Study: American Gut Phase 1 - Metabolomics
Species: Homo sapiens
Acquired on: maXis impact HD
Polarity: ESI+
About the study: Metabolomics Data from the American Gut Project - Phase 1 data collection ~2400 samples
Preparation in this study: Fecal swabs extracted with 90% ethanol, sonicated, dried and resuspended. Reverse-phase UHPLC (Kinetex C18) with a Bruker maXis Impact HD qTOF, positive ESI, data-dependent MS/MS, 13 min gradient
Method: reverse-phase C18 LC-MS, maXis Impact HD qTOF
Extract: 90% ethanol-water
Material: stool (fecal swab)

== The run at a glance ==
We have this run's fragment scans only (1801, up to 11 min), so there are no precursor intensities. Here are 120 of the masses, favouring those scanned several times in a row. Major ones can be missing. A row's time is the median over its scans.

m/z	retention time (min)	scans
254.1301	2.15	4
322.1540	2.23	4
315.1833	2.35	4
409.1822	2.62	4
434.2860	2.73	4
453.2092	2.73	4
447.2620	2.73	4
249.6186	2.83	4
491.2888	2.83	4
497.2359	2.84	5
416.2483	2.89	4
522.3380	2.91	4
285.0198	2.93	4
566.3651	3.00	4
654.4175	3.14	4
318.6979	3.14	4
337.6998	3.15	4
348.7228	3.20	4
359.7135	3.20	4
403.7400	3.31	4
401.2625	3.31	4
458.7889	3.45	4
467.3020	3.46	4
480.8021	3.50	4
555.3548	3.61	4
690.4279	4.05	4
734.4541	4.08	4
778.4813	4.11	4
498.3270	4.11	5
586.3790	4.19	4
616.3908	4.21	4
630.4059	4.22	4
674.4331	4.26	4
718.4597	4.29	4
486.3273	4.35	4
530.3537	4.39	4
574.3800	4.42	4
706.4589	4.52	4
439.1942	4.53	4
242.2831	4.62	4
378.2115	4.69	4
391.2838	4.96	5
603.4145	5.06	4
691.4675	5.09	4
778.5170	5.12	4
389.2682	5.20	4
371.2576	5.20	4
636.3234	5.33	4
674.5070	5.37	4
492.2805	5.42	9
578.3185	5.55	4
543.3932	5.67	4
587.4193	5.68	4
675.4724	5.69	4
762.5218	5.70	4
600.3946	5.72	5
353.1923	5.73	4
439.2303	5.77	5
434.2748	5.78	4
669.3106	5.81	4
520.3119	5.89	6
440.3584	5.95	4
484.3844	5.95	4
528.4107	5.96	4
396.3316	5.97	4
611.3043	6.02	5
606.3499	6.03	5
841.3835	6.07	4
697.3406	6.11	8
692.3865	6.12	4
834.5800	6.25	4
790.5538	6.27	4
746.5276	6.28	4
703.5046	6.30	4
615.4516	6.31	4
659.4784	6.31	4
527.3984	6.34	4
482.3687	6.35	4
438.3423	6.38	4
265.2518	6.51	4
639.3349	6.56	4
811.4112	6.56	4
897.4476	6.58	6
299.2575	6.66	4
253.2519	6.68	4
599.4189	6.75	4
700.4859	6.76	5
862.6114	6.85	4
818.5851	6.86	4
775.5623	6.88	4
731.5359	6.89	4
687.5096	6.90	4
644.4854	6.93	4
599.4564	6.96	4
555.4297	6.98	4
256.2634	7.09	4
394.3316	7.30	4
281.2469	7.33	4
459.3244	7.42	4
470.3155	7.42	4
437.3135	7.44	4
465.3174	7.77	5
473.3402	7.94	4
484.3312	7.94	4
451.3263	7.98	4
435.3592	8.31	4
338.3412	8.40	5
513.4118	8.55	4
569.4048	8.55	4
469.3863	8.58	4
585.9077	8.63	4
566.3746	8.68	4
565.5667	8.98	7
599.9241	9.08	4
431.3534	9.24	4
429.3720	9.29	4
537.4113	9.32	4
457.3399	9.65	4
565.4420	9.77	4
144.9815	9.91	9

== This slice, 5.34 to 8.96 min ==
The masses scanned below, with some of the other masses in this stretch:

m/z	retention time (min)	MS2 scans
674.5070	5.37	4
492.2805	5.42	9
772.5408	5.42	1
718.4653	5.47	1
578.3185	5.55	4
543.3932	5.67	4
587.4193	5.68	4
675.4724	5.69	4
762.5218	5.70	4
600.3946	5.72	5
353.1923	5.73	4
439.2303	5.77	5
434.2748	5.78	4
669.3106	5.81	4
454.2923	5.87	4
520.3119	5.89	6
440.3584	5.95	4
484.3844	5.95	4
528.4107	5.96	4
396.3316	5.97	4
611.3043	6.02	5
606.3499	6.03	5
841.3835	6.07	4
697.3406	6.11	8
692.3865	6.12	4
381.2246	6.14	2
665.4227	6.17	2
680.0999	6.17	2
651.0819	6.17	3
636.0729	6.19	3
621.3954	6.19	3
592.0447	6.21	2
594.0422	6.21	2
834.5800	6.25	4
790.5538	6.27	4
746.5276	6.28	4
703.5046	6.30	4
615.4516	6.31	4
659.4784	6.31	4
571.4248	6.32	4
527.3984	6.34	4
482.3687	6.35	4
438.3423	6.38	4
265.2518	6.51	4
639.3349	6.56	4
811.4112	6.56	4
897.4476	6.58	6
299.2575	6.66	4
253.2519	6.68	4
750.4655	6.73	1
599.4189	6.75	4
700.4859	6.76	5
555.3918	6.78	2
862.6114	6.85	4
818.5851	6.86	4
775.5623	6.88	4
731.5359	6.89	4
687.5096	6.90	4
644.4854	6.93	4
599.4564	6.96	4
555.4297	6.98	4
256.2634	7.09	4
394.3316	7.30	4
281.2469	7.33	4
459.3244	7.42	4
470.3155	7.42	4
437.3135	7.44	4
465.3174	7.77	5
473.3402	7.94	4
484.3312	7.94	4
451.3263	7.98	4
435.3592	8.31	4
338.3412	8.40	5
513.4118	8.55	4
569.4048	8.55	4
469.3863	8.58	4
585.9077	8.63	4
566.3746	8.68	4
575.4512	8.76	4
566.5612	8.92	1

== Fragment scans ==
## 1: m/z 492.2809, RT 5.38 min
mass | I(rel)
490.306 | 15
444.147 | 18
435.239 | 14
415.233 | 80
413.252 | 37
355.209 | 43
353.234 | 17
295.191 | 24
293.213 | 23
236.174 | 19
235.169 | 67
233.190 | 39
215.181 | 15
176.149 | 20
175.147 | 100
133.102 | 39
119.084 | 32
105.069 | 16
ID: Ion formula C23H42NO10+; adduct and structure open. Estimated probability 0.94.
Peak formulas, by exact mass:
  m/z 105.069 C8H9+
  m/z 133.102 C10H13+
  m/z 175.147 C13H19+
  m/z 233.190 C16H25O+
  m/z 235.169 C15H23O2+
  m/z 293.213 C21H27N+•
  m/z 295.191 C17H27O4+ (C6H15NO6 lost)
  m/z 355.209 C19H31O6+ (C4H11NO4 lost)
  m/z 413.252 C22H37O7+ (CH5NO3 lost)
  m/z 415.233 C21H35O8+ (C2H7NO2 lost)

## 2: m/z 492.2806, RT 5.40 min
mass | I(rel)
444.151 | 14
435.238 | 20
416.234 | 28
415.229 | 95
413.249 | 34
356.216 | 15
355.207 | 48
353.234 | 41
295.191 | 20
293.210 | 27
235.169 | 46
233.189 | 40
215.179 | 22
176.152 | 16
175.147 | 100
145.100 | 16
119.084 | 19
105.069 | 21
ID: C23H42NO10+; most likely C23H38O10 as [M+NH4]+. No structure assigned. Estimated probability 0.92. Class: Carboxylic acids and derivatives.
Peak formulas, by exact mass:
  m/z 105.069 C8H9+
  m/z 145.100 C11H13+
  m/z 175.147 C13H19+
  m/z 215.179 C16H23+
  m/z 233.189 C16H25O+
  m/z 235.169 C15H23O2+
  m/z 293.210 C18H29O3+ (C5H13NO7 lost)
  m/z 295.191 C17H27O4+ (C6H15NO6 lost)
  m/z 415.229 C21H35O8+ (C2H7NO2 lost)

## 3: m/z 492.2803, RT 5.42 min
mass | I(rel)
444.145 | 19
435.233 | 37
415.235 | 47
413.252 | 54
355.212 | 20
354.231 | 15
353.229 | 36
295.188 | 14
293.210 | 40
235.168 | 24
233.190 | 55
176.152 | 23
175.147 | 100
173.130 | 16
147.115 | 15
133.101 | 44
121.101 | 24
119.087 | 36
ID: C23H42NO10+; most likely C23H38O10 as [M+NH4]+. No structure assigned. Estimated probability 0.90.
Peak formulas, by exact mass:
  m/z 121.101 C9H13+
  m/z 133.101 C10H13+
  m/z 175.147 C13H19+
  m/z 233.190 C16H25O+
  m/z 235.168 C15H23O2+
  m/z 293.210 C18H29O3+ (C5H13NO7 lost)
  m/z 355.212 C19H31O6+ (C4H11NO4 lost)
  m/z 413.252 C22H37O7+ (CH5NO3 lost)

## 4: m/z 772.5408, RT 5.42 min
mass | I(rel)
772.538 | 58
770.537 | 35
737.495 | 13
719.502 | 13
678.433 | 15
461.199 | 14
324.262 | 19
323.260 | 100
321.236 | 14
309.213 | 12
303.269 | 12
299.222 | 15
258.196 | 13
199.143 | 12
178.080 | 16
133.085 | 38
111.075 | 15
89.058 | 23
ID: No annotation.

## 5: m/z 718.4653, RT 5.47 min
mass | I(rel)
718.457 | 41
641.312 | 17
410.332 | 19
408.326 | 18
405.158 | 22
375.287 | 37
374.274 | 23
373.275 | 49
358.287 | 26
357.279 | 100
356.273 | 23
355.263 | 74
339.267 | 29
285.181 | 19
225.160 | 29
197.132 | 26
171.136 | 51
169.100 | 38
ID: Small ions: 169.100 C13H13+.

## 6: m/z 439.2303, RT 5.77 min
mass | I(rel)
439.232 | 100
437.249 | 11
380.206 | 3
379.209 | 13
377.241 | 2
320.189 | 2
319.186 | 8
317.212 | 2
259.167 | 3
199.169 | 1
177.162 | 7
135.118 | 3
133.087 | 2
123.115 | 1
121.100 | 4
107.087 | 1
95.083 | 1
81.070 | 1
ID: C21H36NaO8+; most likely C21H36O8 as [M+Na]+. No structure assigned. Estimated probability 0.95.
Peak formulas, by exact mass:
  m/z 81.070 C6H9+
  m/z 121.100 C9H13+
  m/z 135.118 C10H15+
  m/z 199.169 C12H23O2+
  m/z 259.167 C15H24NaO2+ (C6H12O6 lost)
  m/z 317.212 C20H29O3+
  m/z 319.186 C17H28NaO4+ (C4H8O4 lost)
  m/z 379.209 C19H32NaO6+ (C2H4O2 lost)
  m/z 439.232 precursor

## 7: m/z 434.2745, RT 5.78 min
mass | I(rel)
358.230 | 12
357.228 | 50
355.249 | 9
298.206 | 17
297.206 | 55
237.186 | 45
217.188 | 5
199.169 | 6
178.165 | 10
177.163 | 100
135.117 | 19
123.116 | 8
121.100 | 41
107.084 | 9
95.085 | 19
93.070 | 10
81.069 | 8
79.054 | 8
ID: Comes out with scan 6, and the two masses fit one molecule, C21H36O8, as [M+Na]+ there and [M+NH4]+ here. That would make the ion C21H40NO8+.
Candidates for C21H36O8 [M+NH4]+, with the chance of each:
  [7-acetyloxy-4,4-bis(3-acetyloxypropyl)heptyl] acetate, CC(=O)OCCCC(CCCOC(C)=O)(CCCOC(C)=O)CCCOC(C)=O: 0.08
  [(2S,3S,4R)-2,3,4-triacetyloxytridecyl] acetate, CCCCCCCCCC(OC(C)=O)C(OC(C)=O)C(COC(C)=O)OC(C)=O: 0.05
  none of these: 0.87
Peak formulas, by exact mass:
  m/z 79.054 C6H7+
  m/z 81.069 C6H9+
  m/z 93.070 C7H9+
  m/z 95.085 C7H11+
  m/z 121.100 C9H13+
  m/z 123.116 C9H15+
  m/z 135.117 C10H15+
  m/z 177.163 C13H21+
  m/z 199.169 C12H23O2+
  m/z 297.206 C17H29O4+ (C4H11NO4 lost)
  m/z 357.228 C19H33O6+ (C2H7NO2 lost)

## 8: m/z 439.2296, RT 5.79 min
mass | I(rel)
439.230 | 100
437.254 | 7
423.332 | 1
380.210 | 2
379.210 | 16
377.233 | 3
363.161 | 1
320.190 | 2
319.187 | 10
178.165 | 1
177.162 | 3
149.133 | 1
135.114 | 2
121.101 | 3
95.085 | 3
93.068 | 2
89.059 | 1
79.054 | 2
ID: C21H36NaO8+; most likely C21H36O8 as [M+Na]+. No structure assigned. Estimated probability 0.95.
Peak formulas, by exact mass:
  m/z 79.054 C6H7+
  m/z 89.059 C4H9O2+
  m/z 95.085 C7H11+
  m/z 121.101 C9H13+
  m/z 149.133 C11H17+
  m/z 177.162 C13H21+
  m/z 319.187 C17H28NaO4+ (C4H8O4 lost)
  m/z 439.230 precursor

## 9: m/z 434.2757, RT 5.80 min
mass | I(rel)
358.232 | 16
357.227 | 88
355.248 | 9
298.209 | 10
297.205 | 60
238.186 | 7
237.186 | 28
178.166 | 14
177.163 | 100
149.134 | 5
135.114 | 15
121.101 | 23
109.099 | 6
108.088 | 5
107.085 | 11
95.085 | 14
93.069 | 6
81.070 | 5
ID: Appears at about the same time as scan 6, and the two masses fit one molecule, C21H36O8, as [M+Na]+ there and [M+NH4]+ here. That would make the ion C21H40NO8+.
Candidates for C21H36O8 [M+NH4]+, with the chance of each:
  [7-acetyloxy-4,4-bis(3-acetyloxypropyl)heptyl] acetate, CC(=O)OCCCC(CCCOC(C)=O)(CCCOC(C)=O)CCCOC(C)=O: 0.08
  [(2S,3S,4R)-2,3,4-triacetyloxytridecyl] acetate, CCCCCCCCCC(OC(C)=O)C(OC(C)=O)C(COC(C)=O)OC(C)=O: 0.05
  none of these: 0.87
Peak formulas, by exact mass:
  m/z 81.070 C6H9+
  m/z 93.069 C7H9+
  m/z 95.085 C7H11+
  m/z 107.085 C8H11+
  m/z 121.101 C9H13+
  m/z 177.163 C13H21+
  m/z 297.205 C17H29O4+ (C4H11NO4 lost)
  m/z 355.248 C20H35O5+ (CH5NO3 lost)
  m/z 357.227 C19H33O6+ (C2H7NO2 lost)

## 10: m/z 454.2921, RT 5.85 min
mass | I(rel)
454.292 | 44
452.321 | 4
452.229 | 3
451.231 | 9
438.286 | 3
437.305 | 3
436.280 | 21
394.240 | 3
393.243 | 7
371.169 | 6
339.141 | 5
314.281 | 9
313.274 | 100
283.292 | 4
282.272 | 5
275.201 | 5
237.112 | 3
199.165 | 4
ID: Fragments are those of a lysophosphatidylethanolamine. Mass fits LPE 16:0, C21H44NO7P, as [M+H]+.
Peak formulas, by exact mass:
  m/z 275.201 C18H27O2+
  m/z 313.274 C19H37O3+ (C2H8NO4P lost)
  m/z 436.280 C21H43NO6P+ (H2O lost)
  m/z 454.292 precursor

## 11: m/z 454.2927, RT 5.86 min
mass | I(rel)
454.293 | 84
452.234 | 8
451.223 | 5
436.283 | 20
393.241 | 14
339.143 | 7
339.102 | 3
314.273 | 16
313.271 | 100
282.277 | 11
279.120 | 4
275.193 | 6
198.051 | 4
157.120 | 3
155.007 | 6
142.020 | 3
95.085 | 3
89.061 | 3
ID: Level 3: LPE 16:0 | C21H44NO7P | [M+H]+.
Peak formulas, by exact mass:
  m/z 313.271 C19H37O3+ (C2H8NO4P lost)
  m/z 393.241 C19H38O6P+ (C2H7NO lost)
  m/z 436.283 C21H43NO6P+ (H2O lost)
  m/z 454.293 precursor

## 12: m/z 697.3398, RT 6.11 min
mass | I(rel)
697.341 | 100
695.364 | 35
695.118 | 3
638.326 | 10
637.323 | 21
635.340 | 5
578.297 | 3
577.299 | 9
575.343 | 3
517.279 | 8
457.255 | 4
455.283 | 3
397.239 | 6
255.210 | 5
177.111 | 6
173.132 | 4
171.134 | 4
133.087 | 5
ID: Tentative composition C33H54NaO14+. This scan alone may not settle the call. Estimated probability 0.76.
Peak formulas, by exact mass:
  m/z 173.132 C13H17+
  m/z 255.210 C19H27+
  m/z 455.283 C21H43O10+
  m/z 457.255 C25H38NaO6+
  m/z 517.279 C27H42NaO8+ (C6H12O6 lost)
  m/z 575.343 C29H51O11+ (C4H3NaO3 lost)
  m/z 635.340 C32H52NaO11+ (CH2O3 lost)
  m/z 637.323 C33H49O12+
  m/z 697.341 precursor

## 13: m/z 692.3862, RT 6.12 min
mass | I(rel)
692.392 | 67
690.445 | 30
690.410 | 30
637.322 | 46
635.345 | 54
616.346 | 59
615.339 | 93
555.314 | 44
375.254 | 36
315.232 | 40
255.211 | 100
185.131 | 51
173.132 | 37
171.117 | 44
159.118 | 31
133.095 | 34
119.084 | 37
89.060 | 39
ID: Small ions: 173.132 C13H17+, 171.117 C13H15+, 89.060 C4H9O2+. Possible markers: 89.060 (polyethylene glycol unit).

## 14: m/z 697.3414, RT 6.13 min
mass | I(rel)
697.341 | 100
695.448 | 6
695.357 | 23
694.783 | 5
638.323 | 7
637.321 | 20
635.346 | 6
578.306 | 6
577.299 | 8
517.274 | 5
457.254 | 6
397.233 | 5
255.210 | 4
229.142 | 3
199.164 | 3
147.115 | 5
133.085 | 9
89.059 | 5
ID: Tentative composition C33H54NaO14+. This scan alone may not settle the call. Estimated probability 0.72.
Peak formulas, by exact mass:
  m/z 89.059 C4H9O2+
  m/z 133.085 C6H13O3+
  m/z 255.210 C19H27+
  m/z 397.233 C23H34NaO4+
  m/z 457.254 C25H38NaO6+
  m/z 517.274 C27H42NaO8+ (C6H12O6 lost)
  m/z 697.341 precursor

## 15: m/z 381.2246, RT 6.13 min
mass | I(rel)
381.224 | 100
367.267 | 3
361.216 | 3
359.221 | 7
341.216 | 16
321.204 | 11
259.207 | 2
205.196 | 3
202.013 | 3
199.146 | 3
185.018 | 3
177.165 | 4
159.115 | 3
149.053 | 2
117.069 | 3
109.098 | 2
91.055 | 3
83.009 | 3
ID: Tentative composition C19H34NaO6+. This scan alone may not settle the call.

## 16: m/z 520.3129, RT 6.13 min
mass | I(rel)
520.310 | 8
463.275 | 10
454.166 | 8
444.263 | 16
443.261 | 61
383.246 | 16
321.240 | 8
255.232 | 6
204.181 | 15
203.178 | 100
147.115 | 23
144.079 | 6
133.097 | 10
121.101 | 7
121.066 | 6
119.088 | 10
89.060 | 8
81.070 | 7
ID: Tentative composition C25H46NO10+. Estimated probability 0.70.
Peak formulas, by exact mass:
  m/z 81.070 C6H9+
  m/z 89.060 C4H9O2+
  m/z 121.101 C9H13+
  m/z 203.178 C15H23+
  m/z 255.232 C16H31O2+
  m/z 321.240 C20H33O3+ (C5H13NO7 lost)
  m/z 383.246 C24H33NO3+•
  m/z 443.261 C23H39O8+ (C2H7NO2 lost)

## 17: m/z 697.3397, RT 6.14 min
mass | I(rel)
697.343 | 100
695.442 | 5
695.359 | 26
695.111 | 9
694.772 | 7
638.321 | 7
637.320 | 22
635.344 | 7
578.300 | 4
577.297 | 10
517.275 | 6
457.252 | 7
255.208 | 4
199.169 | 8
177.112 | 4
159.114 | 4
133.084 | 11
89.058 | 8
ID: Tentative composition C33H54NaO14+. This scan alone may not settle the call.

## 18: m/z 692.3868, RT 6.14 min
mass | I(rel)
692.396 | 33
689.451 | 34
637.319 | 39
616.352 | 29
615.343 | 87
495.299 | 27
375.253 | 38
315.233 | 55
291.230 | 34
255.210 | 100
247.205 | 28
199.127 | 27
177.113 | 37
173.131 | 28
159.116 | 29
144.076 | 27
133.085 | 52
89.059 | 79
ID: Tentative composition C33H58NO14+. This scan alone may not settle the call. Estimated probability 0.76.
Peak formulas, by exact mass:
  m/z 89.059 C4H9O2+
  m/z 133.085 C6H13O3+
  m/z 159.116 C12H15+
  m/z 247.205 C17H27O+
  m/z 255.210 C19H27+
  m/z 291.230 C19H31O2+
  m/z 375.253 C23H35O4+
  m/z 495.299 C30H41NO5+•
  m/z 616.352 C27H54NO14+ (C6H4 lost)

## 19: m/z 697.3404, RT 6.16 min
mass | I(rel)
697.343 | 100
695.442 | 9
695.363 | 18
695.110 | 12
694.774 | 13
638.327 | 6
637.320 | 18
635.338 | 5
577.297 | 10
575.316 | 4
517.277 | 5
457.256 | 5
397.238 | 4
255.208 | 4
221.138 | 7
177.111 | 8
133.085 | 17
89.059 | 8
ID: Tentative composition C33H54NaO14+. This scan alone may not settle the call. Estimated probability 0.71.
Peak formulas, by exact mass:
  m/z 89.059 C4H9O2+
  m/z 133.085 C6H13O3+
  m/z 221.138 C10H21O5+
  m/z 457.256 C25H38NaO6+
  m/z 517.277 C27H42NaO8+ (C6H12O6 lost)
  m/z 575.316 C30H48NaO9+ (C3H6O5 lost)
  m/z 635.338 C32H52NaO11+ (CH2O3 lost)
  m/z 697.343 precursor

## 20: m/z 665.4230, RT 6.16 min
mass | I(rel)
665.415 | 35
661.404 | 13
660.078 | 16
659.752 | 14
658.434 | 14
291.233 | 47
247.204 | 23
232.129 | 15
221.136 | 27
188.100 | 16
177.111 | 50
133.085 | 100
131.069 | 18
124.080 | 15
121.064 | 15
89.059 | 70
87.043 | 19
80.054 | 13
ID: Small ions: 89.059 C4H9O2+, 87.043 C4H7O2+. Possible markers: 89.059 (polyethylene glycol unit).

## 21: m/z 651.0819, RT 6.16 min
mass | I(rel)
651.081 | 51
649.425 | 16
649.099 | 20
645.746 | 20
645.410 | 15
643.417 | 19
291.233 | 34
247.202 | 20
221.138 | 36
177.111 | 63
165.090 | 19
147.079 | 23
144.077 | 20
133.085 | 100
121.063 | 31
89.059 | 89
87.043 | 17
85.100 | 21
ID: Small ions: 89.059 C4H9O2+, 87.043 C4H7O2+, 85.100 C6H13+. Possible markers: 89.059 (polyethylene glycol unit).

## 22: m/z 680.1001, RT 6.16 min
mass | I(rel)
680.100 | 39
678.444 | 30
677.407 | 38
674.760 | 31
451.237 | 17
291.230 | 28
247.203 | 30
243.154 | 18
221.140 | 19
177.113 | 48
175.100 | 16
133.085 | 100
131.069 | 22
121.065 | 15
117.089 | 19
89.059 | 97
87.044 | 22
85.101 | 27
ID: Small ions: 121.065 C8H9O+, 89.059 C4H9O2+, 87.044 C4H7O2+, 85.101 C6H13+. Possible markers: 89.059 (polyethylene glycol unit).

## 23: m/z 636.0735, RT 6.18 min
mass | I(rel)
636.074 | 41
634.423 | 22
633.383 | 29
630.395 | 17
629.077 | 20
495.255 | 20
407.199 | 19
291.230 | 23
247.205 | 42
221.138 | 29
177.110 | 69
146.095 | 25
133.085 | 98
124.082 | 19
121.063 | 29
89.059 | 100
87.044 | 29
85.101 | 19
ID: Small ions: 89.059 C4H9O2+, 87.044 C4H7O2+, 85.101 C6H13+. Possible markers: 89.059 (polyethylene glycol unit).

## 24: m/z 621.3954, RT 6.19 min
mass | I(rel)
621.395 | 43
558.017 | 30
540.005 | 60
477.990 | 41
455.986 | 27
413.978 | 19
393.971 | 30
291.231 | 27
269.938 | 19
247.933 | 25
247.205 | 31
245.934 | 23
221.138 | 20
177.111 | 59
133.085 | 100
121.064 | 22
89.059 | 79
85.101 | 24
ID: Small ions: 89.059 C4H9O2+, 85.101 C6H13+. Possible markers: 89.059 (polyethylene glycol unit).

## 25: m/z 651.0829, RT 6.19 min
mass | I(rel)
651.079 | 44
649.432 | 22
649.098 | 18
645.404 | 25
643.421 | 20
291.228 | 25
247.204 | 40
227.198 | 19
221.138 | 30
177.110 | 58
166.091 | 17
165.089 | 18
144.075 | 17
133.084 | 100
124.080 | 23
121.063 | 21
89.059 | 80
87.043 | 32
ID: Small ions: 89.059 C4H9O2+. Possible markers: 89.059 (polyethylene glycol unit).

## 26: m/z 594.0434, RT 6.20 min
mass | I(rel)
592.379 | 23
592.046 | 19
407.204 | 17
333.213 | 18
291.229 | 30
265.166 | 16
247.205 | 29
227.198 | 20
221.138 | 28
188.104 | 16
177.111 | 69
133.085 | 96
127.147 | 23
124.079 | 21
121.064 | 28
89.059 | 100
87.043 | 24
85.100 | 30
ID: Small ions: 89.059 C4H9O2+, 85.100 C6H13+. Possible markers: 89.059 (polyethylene glycol unit).

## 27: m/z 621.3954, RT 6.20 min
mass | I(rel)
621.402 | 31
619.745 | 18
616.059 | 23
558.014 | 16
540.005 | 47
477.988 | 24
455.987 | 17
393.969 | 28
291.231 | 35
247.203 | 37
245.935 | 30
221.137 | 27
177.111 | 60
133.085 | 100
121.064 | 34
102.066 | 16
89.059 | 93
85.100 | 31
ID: Small ions: 89.059 C4H9O2+, 85.100 C6H13+. Possible markers: 89.059 (polyethylene glycol unit).

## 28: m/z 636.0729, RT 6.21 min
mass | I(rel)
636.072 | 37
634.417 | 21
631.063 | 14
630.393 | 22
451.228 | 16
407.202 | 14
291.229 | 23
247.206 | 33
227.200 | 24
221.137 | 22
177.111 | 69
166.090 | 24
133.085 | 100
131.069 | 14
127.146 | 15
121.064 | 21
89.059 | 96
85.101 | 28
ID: Small ions: 89.059 C4H9O2+, 85.101 C6H13+. Possible markers: 89.059 (polyethylene glycol unit).

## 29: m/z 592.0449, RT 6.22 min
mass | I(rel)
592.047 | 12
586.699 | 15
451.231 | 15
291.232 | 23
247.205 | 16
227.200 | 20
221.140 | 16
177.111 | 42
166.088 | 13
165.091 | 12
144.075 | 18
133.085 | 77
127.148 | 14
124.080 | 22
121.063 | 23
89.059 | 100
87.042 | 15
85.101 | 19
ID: Small ions: 127.148 C9H19+, 89.059 C4H9O2+, 85.101 C6H13+. Possible markers: 89.059 (polyethylene glycol unit).

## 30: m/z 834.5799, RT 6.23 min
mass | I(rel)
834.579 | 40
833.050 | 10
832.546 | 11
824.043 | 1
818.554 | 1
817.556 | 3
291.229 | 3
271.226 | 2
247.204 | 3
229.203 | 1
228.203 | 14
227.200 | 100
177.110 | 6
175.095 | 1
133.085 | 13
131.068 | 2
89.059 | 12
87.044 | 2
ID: [M+NH4]+ of C40H80O16; probably CCCCCCCCCCCC(=O)OCCOCCOCCOCCOCCOCCOCCOCCOCCOCCOCCOCCOCCOCCO or a near isomer. Estimated probability 0.76.
Peak formulas, by exact mass:
  m/z 89.059 C4H9O2+
  m/z 133.085 C6H13O3+
  m/z 227.200 C14H27O2+
  m/z 834.579 precursor

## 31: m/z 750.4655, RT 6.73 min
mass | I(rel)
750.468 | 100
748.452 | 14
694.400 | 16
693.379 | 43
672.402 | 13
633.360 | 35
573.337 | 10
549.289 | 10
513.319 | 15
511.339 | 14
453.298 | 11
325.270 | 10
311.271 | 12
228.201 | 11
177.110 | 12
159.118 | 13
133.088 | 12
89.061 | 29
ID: Neutral losses: C4H8 to 694.400.

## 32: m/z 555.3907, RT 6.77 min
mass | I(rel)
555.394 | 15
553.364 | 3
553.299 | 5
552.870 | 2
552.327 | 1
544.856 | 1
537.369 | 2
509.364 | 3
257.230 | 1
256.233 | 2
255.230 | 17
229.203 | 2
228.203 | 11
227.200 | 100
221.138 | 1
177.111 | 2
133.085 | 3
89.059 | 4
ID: Tentative formulas, best first: C31H55O8+, score 0.17.

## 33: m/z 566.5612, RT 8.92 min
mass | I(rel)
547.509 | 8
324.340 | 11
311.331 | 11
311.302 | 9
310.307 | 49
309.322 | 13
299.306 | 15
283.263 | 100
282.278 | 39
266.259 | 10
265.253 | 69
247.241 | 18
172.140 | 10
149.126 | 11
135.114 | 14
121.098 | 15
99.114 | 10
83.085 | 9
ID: Small ions: 83.085 C6H11+.

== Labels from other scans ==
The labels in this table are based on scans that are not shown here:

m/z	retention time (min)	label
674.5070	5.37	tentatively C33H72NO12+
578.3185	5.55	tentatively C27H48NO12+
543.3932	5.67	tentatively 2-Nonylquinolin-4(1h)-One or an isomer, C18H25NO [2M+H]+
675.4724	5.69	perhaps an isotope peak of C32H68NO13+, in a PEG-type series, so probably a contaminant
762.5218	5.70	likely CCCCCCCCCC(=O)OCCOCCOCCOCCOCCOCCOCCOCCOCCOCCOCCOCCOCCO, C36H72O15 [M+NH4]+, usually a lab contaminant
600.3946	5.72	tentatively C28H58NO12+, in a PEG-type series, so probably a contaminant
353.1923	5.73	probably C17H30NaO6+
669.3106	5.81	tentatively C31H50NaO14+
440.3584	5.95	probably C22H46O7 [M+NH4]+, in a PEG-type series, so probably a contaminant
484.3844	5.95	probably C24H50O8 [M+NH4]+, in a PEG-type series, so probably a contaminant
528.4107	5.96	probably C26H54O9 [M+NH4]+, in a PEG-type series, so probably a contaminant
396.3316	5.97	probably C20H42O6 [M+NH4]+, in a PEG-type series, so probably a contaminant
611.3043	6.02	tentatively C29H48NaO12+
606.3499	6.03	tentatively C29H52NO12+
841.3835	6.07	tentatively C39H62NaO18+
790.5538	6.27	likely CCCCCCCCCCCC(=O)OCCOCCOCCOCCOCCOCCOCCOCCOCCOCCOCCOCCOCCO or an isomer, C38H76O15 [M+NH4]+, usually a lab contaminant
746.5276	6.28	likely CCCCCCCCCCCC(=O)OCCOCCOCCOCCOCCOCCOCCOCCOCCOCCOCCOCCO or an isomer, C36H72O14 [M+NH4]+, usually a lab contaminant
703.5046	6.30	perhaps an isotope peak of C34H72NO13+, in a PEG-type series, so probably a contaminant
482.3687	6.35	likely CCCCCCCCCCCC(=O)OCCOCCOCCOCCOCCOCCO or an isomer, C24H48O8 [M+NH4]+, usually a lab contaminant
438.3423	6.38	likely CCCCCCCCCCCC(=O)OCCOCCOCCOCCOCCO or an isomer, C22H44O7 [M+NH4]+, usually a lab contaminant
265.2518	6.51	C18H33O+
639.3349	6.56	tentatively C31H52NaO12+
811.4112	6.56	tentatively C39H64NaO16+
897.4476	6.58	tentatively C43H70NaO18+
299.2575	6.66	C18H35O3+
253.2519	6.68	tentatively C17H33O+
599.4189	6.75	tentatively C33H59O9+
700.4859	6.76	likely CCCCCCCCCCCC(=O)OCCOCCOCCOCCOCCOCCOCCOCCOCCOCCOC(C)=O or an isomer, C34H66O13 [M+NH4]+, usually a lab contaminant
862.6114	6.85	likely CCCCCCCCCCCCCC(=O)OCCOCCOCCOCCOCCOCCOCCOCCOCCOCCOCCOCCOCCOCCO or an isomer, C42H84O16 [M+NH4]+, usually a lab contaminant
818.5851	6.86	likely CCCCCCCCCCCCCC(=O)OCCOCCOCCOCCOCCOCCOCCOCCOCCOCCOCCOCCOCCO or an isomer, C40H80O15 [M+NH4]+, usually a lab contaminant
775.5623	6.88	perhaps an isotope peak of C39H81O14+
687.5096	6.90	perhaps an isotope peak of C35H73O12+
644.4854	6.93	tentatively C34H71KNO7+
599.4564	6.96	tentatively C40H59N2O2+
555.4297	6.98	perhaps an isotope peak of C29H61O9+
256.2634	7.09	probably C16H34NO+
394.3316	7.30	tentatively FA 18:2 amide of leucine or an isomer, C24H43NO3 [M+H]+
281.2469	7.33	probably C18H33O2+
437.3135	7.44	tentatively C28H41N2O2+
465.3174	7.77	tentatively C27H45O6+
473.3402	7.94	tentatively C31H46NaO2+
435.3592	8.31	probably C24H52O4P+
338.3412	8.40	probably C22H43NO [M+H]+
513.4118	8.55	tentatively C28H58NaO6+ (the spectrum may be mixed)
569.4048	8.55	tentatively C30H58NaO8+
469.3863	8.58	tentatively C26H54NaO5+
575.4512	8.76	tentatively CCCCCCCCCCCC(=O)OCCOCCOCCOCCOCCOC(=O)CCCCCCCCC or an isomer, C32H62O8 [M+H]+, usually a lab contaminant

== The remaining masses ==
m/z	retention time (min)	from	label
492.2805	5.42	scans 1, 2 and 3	probably C23H38O10 [M+NH4]+
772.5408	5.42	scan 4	unlabelled
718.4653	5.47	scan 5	unlabelled
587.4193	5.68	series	likely a PEG-type polymer or detergent, one of a series with steps of C2H4O
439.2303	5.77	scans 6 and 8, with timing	probably [M+Na]+ of the molecule that gives 434.2748 (C21H36O8)
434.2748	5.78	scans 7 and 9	probably C21H36O8 [M+NH4]+
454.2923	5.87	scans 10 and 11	LPE 16:0, C21H44NO7P [M+H]+
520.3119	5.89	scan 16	tentatively C25H46NO10+
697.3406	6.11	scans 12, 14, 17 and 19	tentatively C33H54NaO14+
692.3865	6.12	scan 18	tentatively C33H58NO14+
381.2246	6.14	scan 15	tentatively C19H34NaO6+
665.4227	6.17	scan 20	unlabelled
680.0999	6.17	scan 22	unlabelled
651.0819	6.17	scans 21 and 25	unlabelled
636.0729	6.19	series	likely a PEG-type polymer or detergent, one of a series with steps of C2H4O
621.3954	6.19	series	likely a PEG-type polymer or detergent, one of a series with steps of C2H4O
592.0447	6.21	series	likely a PEG-type polymer or detergent, one of a series with steps of C2H4O
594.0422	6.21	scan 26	unlabelled
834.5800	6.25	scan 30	likely CCCCCCCCCCCC(=O)OCCOCCOCCOCCOCCOCCOCCOCCOCCOCCOCCOCCOCCOCCO or an isomer, C40H80O16 [M+NH4]+, usually a lab contaminant
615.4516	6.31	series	likely a PEG-type polymer or detergent, one of a series with steps of C2H4O
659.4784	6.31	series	likely a PEG-type polymer or detergent, one of a series with steps of C2H4O
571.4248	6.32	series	likely a PEG-type polymer or detergent, one of a series with steps of C2H4O
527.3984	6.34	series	likely a PEG-type polymer or detergent, one of a series with steps of C2H4O
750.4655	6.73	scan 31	unlabelled
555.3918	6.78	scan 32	unlabelled
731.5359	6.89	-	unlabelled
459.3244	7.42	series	likely a PEG-type polymer or detergent, one of a series with steps of C2H4O
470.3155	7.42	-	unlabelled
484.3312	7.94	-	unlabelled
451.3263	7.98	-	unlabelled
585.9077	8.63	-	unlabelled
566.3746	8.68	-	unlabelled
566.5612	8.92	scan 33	unlabelled

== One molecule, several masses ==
- At 5.78 min, 2 masses probably come from one molecule, C21H36O8: 434.2748 [M+NH4]+ and 439.2303 [M+Na]+.